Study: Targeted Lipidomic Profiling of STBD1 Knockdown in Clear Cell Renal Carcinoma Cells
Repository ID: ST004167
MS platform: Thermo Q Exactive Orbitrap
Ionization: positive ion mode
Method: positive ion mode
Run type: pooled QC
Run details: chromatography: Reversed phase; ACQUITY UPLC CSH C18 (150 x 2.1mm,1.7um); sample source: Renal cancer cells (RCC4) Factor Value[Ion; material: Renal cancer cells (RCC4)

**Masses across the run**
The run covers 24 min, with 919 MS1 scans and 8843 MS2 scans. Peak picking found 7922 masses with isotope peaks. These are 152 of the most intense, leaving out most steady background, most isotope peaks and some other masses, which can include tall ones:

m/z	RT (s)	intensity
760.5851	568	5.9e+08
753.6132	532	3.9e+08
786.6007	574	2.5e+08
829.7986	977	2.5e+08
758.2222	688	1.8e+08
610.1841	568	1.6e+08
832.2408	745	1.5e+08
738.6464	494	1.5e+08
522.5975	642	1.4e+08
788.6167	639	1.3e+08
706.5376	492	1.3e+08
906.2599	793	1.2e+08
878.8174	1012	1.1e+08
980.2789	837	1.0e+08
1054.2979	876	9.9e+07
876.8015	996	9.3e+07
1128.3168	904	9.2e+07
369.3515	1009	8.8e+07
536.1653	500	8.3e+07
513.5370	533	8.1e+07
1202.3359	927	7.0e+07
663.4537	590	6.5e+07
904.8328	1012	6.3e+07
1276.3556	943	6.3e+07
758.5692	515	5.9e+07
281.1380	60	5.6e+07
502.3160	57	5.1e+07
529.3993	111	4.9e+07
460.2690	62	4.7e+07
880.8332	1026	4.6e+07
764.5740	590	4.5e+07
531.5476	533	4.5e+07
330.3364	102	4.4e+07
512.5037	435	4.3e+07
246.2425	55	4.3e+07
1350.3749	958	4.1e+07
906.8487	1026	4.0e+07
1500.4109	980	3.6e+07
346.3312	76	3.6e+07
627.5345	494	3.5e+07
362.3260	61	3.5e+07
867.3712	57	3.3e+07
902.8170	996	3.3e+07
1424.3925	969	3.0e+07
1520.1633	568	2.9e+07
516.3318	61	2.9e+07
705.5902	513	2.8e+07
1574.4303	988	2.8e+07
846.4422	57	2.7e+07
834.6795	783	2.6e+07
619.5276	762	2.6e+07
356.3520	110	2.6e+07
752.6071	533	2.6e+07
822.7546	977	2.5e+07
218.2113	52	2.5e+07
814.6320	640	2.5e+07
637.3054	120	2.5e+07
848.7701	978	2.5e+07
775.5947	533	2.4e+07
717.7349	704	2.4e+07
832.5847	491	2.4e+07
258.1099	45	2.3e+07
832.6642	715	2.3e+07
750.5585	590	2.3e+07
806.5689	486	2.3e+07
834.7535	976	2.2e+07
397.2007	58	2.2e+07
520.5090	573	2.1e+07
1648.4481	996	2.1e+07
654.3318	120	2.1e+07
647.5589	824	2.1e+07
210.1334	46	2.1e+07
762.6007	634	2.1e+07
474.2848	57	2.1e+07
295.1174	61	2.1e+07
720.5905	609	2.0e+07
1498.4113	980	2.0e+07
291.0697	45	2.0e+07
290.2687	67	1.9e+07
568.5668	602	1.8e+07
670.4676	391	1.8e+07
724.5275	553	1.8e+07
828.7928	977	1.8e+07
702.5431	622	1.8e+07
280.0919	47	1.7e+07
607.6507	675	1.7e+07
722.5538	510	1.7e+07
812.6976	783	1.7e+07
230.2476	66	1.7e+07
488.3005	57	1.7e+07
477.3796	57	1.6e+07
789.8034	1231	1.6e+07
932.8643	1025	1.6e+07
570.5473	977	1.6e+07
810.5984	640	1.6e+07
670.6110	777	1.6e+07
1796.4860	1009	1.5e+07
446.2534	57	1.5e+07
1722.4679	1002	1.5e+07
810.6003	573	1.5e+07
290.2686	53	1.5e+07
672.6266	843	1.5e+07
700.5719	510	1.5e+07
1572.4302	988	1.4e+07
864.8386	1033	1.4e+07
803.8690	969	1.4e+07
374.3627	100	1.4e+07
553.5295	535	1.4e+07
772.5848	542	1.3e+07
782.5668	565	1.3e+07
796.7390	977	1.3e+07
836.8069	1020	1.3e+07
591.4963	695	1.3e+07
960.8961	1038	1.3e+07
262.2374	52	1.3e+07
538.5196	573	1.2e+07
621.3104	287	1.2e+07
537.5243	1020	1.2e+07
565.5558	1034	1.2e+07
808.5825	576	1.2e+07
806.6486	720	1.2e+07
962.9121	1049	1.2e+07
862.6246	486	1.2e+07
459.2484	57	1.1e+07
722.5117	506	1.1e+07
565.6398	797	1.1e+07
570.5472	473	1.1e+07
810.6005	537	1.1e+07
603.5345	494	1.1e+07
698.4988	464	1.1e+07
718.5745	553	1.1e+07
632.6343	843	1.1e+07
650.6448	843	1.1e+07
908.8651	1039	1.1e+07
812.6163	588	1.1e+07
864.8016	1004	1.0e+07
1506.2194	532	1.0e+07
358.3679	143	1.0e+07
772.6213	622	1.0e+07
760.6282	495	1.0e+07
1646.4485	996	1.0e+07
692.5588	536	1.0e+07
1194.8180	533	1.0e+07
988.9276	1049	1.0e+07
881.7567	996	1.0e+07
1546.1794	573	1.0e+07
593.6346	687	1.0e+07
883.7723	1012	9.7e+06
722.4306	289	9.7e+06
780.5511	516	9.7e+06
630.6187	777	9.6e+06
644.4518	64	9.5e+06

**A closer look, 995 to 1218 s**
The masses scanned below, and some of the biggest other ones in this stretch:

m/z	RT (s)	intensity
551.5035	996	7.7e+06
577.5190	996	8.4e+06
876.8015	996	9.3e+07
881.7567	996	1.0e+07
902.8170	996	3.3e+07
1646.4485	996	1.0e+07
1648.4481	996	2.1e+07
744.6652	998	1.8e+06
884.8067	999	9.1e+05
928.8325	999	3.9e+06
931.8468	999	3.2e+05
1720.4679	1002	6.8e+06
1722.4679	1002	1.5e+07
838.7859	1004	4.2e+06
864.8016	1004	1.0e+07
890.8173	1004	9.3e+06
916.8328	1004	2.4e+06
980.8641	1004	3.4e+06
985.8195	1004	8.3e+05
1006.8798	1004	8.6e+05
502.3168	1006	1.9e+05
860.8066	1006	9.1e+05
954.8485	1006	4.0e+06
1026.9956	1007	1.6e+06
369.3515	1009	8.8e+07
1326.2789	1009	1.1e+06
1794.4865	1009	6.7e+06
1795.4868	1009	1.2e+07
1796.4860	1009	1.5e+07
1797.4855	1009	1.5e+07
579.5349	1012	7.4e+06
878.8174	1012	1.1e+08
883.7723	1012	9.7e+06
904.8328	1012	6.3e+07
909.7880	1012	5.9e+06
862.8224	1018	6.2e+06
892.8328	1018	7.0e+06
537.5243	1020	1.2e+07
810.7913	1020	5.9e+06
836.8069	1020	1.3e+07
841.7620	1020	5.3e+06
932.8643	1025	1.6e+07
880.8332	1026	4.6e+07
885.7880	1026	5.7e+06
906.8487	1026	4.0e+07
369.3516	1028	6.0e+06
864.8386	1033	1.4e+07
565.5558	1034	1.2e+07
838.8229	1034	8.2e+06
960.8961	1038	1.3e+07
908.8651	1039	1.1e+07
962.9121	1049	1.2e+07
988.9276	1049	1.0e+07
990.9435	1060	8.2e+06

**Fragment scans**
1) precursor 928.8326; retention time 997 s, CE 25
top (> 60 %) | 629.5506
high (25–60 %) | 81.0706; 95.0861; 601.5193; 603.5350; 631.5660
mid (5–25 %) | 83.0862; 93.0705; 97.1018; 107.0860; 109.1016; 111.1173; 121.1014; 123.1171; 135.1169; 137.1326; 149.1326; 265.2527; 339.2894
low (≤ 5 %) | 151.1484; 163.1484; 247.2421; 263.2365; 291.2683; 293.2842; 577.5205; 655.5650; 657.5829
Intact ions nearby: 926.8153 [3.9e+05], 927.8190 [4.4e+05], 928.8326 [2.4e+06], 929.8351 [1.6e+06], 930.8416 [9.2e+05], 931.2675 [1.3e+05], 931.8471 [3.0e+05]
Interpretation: triacylglycerol; TG 56:4; C59H106O6; [M+NH4]+.

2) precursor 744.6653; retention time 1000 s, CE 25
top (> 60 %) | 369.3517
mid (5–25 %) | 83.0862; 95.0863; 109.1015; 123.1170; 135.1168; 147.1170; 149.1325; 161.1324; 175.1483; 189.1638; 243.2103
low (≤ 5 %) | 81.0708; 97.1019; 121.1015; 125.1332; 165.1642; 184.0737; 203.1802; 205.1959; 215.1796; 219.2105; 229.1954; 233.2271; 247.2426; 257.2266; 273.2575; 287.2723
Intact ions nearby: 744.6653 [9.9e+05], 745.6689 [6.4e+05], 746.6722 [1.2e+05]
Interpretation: Level 3: CE 24:5 | C51H82O2 | [M+NH4]+.

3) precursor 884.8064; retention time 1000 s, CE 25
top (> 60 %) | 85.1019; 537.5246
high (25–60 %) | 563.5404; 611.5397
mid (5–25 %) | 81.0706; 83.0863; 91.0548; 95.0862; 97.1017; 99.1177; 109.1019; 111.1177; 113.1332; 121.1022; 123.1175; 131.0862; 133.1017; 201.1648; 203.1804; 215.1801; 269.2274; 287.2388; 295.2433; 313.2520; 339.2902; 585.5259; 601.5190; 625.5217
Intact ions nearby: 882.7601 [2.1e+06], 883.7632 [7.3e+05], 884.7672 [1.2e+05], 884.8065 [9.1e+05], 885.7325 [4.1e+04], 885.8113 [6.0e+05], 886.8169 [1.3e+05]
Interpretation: Tentative composition C57H106NO5+.

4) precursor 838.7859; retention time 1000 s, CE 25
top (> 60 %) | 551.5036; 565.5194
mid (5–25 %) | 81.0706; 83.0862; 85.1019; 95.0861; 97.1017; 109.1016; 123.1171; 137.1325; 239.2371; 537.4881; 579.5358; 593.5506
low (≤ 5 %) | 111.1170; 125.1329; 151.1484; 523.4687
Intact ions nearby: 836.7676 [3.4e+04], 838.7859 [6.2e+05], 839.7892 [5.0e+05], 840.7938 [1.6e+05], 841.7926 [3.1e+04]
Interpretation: [M+NH4]+ of TG 49:0, C52H100O6 (rule-based lipid annotation). Sum composition; the individual chains are not resolved.

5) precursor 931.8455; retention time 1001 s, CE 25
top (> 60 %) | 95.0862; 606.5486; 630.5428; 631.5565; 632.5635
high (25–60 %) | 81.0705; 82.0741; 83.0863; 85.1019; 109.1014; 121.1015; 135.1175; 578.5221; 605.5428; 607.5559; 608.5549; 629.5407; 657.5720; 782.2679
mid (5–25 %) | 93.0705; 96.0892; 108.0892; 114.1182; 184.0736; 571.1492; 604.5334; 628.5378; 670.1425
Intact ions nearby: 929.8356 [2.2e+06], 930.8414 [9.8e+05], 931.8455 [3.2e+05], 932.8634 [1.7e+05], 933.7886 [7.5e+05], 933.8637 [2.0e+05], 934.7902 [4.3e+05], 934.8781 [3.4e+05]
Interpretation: Ion formula C58H111N2O6+; adduct and structure open. Another ion of the same compound would help confirm this.

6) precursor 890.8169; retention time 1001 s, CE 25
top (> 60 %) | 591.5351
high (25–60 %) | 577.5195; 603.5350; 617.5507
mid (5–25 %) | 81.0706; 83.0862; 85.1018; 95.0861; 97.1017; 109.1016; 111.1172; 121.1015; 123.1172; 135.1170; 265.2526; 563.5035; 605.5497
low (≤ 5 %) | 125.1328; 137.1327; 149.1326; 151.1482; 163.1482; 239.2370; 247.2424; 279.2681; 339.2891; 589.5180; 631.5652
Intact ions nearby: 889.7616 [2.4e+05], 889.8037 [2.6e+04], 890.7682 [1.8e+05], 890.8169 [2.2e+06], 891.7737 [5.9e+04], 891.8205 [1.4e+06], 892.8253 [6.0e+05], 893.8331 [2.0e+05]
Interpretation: triacylglycerol; TG 53:2; C56H104O6; [M+NH4]+.

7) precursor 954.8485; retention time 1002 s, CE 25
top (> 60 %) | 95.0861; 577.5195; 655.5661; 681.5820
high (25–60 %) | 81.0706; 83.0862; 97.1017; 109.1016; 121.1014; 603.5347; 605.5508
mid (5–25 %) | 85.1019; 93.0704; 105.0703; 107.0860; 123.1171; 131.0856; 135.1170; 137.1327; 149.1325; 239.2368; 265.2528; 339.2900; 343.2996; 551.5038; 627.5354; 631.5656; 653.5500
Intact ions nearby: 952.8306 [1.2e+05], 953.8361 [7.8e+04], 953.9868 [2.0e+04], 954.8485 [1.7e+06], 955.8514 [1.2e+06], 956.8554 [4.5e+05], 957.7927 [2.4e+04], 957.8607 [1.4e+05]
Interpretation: triacylglycerol; TG 58:5; C61H108O6; [M+NH4]+.

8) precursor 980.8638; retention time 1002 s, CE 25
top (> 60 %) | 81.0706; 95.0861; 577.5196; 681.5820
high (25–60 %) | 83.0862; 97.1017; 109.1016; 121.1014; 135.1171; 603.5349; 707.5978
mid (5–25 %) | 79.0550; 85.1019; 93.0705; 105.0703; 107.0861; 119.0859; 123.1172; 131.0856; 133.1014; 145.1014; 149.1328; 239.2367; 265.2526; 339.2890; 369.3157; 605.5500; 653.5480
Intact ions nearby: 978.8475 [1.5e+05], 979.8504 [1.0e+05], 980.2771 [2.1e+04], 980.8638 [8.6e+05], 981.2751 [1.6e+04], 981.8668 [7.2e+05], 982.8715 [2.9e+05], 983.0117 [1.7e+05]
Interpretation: [M+NH4]+ of TG 60:6, C63H110O6 (rule-based lipid annotation). Sum composition; the individual chains are not resolved.

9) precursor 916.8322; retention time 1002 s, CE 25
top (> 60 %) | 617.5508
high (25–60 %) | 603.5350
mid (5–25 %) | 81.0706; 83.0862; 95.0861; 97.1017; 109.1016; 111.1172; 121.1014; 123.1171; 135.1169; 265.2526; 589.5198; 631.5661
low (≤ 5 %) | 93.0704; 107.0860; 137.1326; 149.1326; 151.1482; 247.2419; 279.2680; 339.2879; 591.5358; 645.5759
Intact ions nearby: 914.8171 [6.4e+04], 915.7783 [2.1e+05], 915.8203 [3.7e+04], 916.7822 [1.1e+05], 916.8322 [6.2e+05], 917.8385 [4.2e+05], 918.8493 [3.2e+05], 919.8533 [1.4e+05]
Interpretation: [M+NH4]+ of TG 55:3, C58H106O6 (rule-based lipid annotation). Sum composition; the individual chains are not resolved.

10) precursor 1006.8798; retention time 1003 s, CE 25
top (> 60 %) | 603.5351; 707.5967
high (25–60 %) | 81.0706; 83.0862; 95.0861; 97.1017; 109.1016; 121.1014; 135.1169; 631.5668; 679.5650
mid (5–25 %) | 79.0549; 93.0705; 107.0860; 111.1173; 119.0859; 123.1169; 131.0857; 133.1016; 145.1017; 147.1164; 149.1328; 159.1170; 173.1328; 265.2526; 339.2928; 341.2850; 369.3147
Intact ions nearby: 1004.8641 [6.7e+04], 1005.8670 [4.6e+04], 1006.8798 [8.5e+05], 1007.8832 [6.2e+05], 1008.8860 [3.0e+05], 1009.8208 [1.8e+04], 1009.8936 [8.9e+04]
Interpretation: triacylglycerol; TG 62:7; C65H112O6; [M+NH4]+.

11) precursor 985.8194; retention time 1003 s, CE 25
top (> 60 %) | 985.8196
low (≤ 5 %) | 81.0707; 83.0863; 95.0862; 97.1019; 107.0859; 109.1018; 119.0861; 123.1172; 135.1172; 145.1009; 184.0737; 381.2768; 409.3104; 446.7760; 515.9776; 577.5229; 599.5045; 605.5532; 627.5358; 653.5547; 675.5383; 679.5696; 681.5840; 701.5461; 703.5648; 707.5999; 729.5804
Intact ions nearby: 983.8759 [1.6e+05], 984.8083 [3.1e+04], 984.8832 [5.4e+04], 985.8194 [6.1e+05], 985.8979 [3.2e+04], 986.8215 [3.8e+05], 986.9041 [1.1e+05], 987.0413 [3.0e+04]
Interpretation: Elutes with scan 8, and the two masses fit one molecule, C63H110O6, as [M+NH4]+ there and [M+Na]+ here. So this ion is probably C63H110NaO6+.

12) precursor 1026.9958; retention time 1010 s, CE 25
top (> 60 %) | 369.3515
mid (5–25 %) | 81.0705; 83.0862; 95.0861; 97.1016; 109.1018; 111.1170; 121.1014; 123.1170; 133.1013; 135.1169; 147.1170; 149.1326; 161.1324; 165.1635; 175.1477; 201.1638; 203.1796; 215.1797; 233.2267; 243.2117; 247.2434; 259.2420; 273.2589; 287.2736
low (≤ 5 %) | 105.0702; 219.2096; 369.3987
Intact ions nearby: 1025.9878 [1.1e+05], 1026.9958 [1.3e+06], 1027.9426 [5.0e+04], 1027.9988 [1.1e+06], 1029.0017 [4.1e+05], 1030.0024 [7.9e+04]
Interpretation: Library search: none. Formula: undetermined. By mass alone: 147.1170 C11H15+, 123.1170 C9H15+, 109.1018 C8H13+, 95.0861 C7H11+, 81.0705 C6H9+.

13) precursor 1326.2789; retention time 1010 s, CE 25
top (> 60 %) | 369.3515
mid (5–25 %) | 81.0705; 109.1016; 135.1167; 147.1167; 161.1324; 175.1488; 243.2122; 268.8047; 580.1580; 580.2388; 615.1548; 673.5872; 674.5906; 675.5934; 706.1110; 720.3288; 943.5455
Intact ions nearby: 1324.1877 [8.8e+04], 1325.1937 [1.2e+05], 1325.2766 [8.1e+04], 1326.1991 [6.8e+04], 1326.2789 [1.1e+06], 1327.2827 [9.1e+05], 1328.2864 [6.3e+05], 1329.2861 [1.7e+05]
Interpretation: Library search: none. Formula: undetermined. By mass alone: 109.1016 C8H13+, 81.0705 C6H9+.

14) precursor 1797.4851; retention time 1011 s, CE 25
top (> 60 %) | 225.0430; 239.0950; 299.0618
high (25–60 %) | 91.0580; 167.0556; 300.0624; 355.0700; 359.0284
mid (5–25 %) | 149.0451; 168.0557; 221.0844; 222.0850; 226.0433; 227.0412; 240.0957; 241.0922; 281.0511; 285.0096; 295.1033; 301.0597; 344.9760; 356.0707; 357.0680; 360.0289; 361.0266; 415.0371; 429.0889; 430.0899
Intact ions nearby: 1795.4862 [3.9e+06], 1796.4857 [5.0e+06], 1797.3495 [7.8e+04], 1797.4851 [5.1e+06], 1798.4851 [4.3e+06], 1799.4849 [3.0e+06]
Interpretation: Likely siloxane background ion.

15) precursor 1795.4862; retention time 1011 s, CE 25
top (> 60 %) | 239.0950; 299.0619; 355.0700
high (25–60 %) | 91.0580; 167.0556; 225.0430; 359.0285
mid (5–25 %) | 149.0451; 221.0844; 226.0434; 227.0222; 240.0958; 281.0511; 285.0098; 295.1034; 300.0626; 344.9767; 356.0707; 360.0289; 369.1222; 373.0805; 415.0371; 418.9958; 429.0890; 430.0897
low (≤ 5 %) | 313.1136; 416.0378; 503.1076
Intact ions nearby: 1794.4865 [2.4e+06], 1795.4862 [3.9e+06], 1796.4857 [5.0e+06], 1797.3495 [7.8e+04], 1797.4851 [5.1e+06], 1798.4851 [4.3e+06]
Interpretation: Likely siloxane background ion.

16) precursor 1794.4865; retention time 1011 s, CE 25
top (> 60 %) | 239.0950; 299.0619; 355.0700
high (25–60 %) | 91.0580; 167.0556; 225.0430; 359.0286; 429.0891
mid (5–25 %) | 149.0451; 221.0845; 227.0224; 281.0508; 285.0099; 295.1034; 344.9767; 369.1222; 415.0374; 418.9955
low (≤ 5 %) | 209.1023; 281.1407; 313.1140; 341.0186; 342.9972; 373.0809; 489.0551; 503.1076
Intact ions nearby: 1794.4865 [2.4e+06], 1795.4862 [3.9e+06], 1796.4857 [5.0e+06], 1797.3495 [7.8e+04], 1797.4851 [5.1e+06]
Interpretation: Likely siloxane background ion.

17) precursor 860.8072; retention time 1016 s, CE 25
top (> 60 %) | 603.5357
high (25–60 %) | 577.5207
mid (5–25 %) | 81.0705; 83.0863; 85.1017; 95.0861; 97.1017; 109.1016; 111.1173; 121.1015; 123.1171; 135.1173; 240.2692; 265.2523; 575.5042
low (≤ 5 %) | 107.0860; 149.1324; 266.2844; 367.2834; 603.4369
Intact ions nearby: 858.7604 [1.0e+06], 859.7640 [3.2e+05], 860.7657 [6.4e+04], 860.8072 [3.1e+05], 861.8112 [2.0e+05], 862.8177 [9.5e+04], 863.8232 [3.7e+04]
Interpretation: Ion C55H106NO5+, likely [M+NH4]+ of C55H102O5; structure open.

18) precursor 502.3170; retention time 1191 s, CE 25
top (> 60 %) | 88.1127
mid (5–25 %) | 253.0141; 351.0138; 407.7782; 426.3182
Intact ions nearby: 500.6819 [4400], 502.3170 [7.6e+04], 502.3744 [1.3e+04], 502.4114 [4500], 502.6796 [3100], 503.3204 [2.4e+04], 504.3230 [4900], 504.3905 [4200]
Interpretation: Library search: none. Ranked ion formulas (unconfirmed): C29H44NO6+ 0.38. By mass alone: 88.1127 C5H14N+.

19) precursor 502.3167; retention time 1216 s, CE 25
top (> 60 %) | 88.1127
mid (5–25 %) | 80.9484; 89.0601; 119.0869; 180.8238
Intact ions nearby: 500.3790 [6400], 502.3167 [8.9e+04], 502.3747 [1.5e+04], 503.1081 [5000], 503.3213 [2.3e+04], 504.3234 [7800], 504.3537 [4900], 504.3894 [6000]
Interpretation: Tentative composition C29H44NO6+. The call may need more than this one scan.

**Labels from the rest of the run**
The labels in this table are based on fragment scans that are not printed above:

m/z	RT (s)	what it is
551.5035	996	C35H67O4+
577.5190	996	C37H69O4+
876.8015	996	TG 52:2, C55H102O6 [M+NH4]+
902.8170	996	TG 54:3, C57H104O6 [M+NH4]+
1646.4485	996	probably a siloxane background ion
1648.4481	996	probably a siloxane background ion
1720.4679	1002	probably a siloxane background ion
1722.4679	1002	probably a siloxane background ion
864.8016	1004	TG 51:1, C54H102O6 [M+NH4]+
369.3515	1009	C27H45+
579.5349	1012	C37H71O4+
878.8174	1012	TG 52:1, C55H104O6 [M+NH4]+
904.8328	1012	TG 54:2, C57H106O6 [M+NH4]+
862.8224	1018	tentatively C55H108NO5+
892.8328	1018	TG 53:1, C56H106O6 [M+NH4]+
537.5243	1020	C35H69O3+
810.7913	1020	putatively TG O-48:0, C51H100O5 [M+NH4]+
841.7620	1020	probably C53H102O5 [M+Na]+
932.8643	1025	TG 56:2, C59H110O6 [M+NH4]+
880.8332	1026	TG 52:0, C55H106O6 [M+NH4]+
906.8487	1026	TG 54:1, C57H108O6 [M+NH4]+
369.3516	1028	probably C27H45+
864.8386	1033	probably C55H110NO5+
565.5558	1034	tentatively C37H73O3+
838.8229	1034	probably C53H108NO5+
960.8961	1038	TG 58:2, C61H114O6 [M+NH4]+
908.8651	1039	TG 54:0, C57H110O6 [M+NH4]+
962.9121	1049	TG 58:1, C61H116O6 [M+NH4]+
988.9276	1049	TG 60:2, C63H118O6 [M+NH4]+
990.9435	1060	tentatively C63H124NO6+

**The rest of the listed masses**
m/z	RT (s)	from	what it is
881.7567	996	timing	probably [M+Na]+ of the molecule that gives 876.8015 (TG 52:2)
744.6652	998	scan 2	CE 24:5, C51H82O2 [M+NH4]+
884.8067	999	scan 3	tentatively C57H106NO5+
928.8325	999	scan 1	TG 56:4, C59H106O6 [M+NH4]+
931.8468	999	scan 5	probably C58H111N2O6+
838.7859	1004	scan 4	TG 49:0, C52H100O6 [M+NH4]+
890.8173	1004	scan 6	TG 53:2, C56H104O6 [M+NH4]+
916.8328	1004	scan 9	TG 55:3, C58H106O6 [M+NH4]+
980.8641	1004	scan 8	TG 60:6, C63H110O6 [M+NH4]+
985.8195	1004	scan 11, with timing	probably [M+Na]+ of the molecule that gives 980.8641 (TG 60:6)
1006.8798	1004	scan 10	TG 62:7, C65H112O6 [M+NH4]+
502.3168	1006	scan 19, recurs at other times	tentatively C29H44NO6+ (perhaps background, or a peak's tail)
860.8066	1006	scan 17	probably C55H102O5 [M+NH4]+
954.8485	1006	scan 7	TG 58:5, C61H108O6 [M+NH4]+
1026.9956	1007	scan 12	not assigned
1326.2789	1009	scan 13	not assigned
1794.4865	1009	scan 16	probably a siloxane background ion
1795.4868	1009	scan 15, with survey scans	probably an isotope peak of 1794.4865
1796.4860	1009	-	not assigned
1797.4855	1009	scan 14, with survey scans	probably an isotope peak of 1796.4860
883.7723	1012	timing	probably [M+Na]+ of the molecule that gives 878.8174 (TG 52:1)
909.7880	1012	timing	probably [M+Na]+ of the molecule that gives 904.8328 (TG 54:2)
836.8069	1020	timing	probably [M+NH4]+ of the molecule that gives 841.7620 (C53H102O5)
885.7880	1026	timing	probably [M+Na]+ of the molecule that gives 880.8332 (TG 52:0)

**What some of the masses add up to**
- At 996 s, 2 masses probably come from one molecule, TG 52:2 (C55H102O6): 876.8015 [M+NH4]+ and 881.7567 [M+Na]+.
- At 1004 s, 2 masses probably come from one molecule, TG 60:6 (C63H110O6): 980.8641 [M+NH4]+ and 985.8195 [M+Na]+.
- At 1012 s, 2 masses probably come from one molecule, TG 52:1 (C55H104O6): 878.8174 [M+NH4]+ and 883.7723 [M+Na]+.
- At 1012 s, 2 masses probably come from one molecule, TG 54:2 (C57H106O6): 904.8328 [M+NH4]+ and 909.7880 [M+Na]+.
- At 1020 s, 2 masses probably come from one molecule, C53H102O5: 841.7620 [M+Na]+ and 836.8069 [M+NH4]+.
- At 1026 s, 2 masses probably come from one molecule, TG 52:0 (C55H106O6): 880.8332 [M+NH4]+ and 885.7880 [M+Na]+.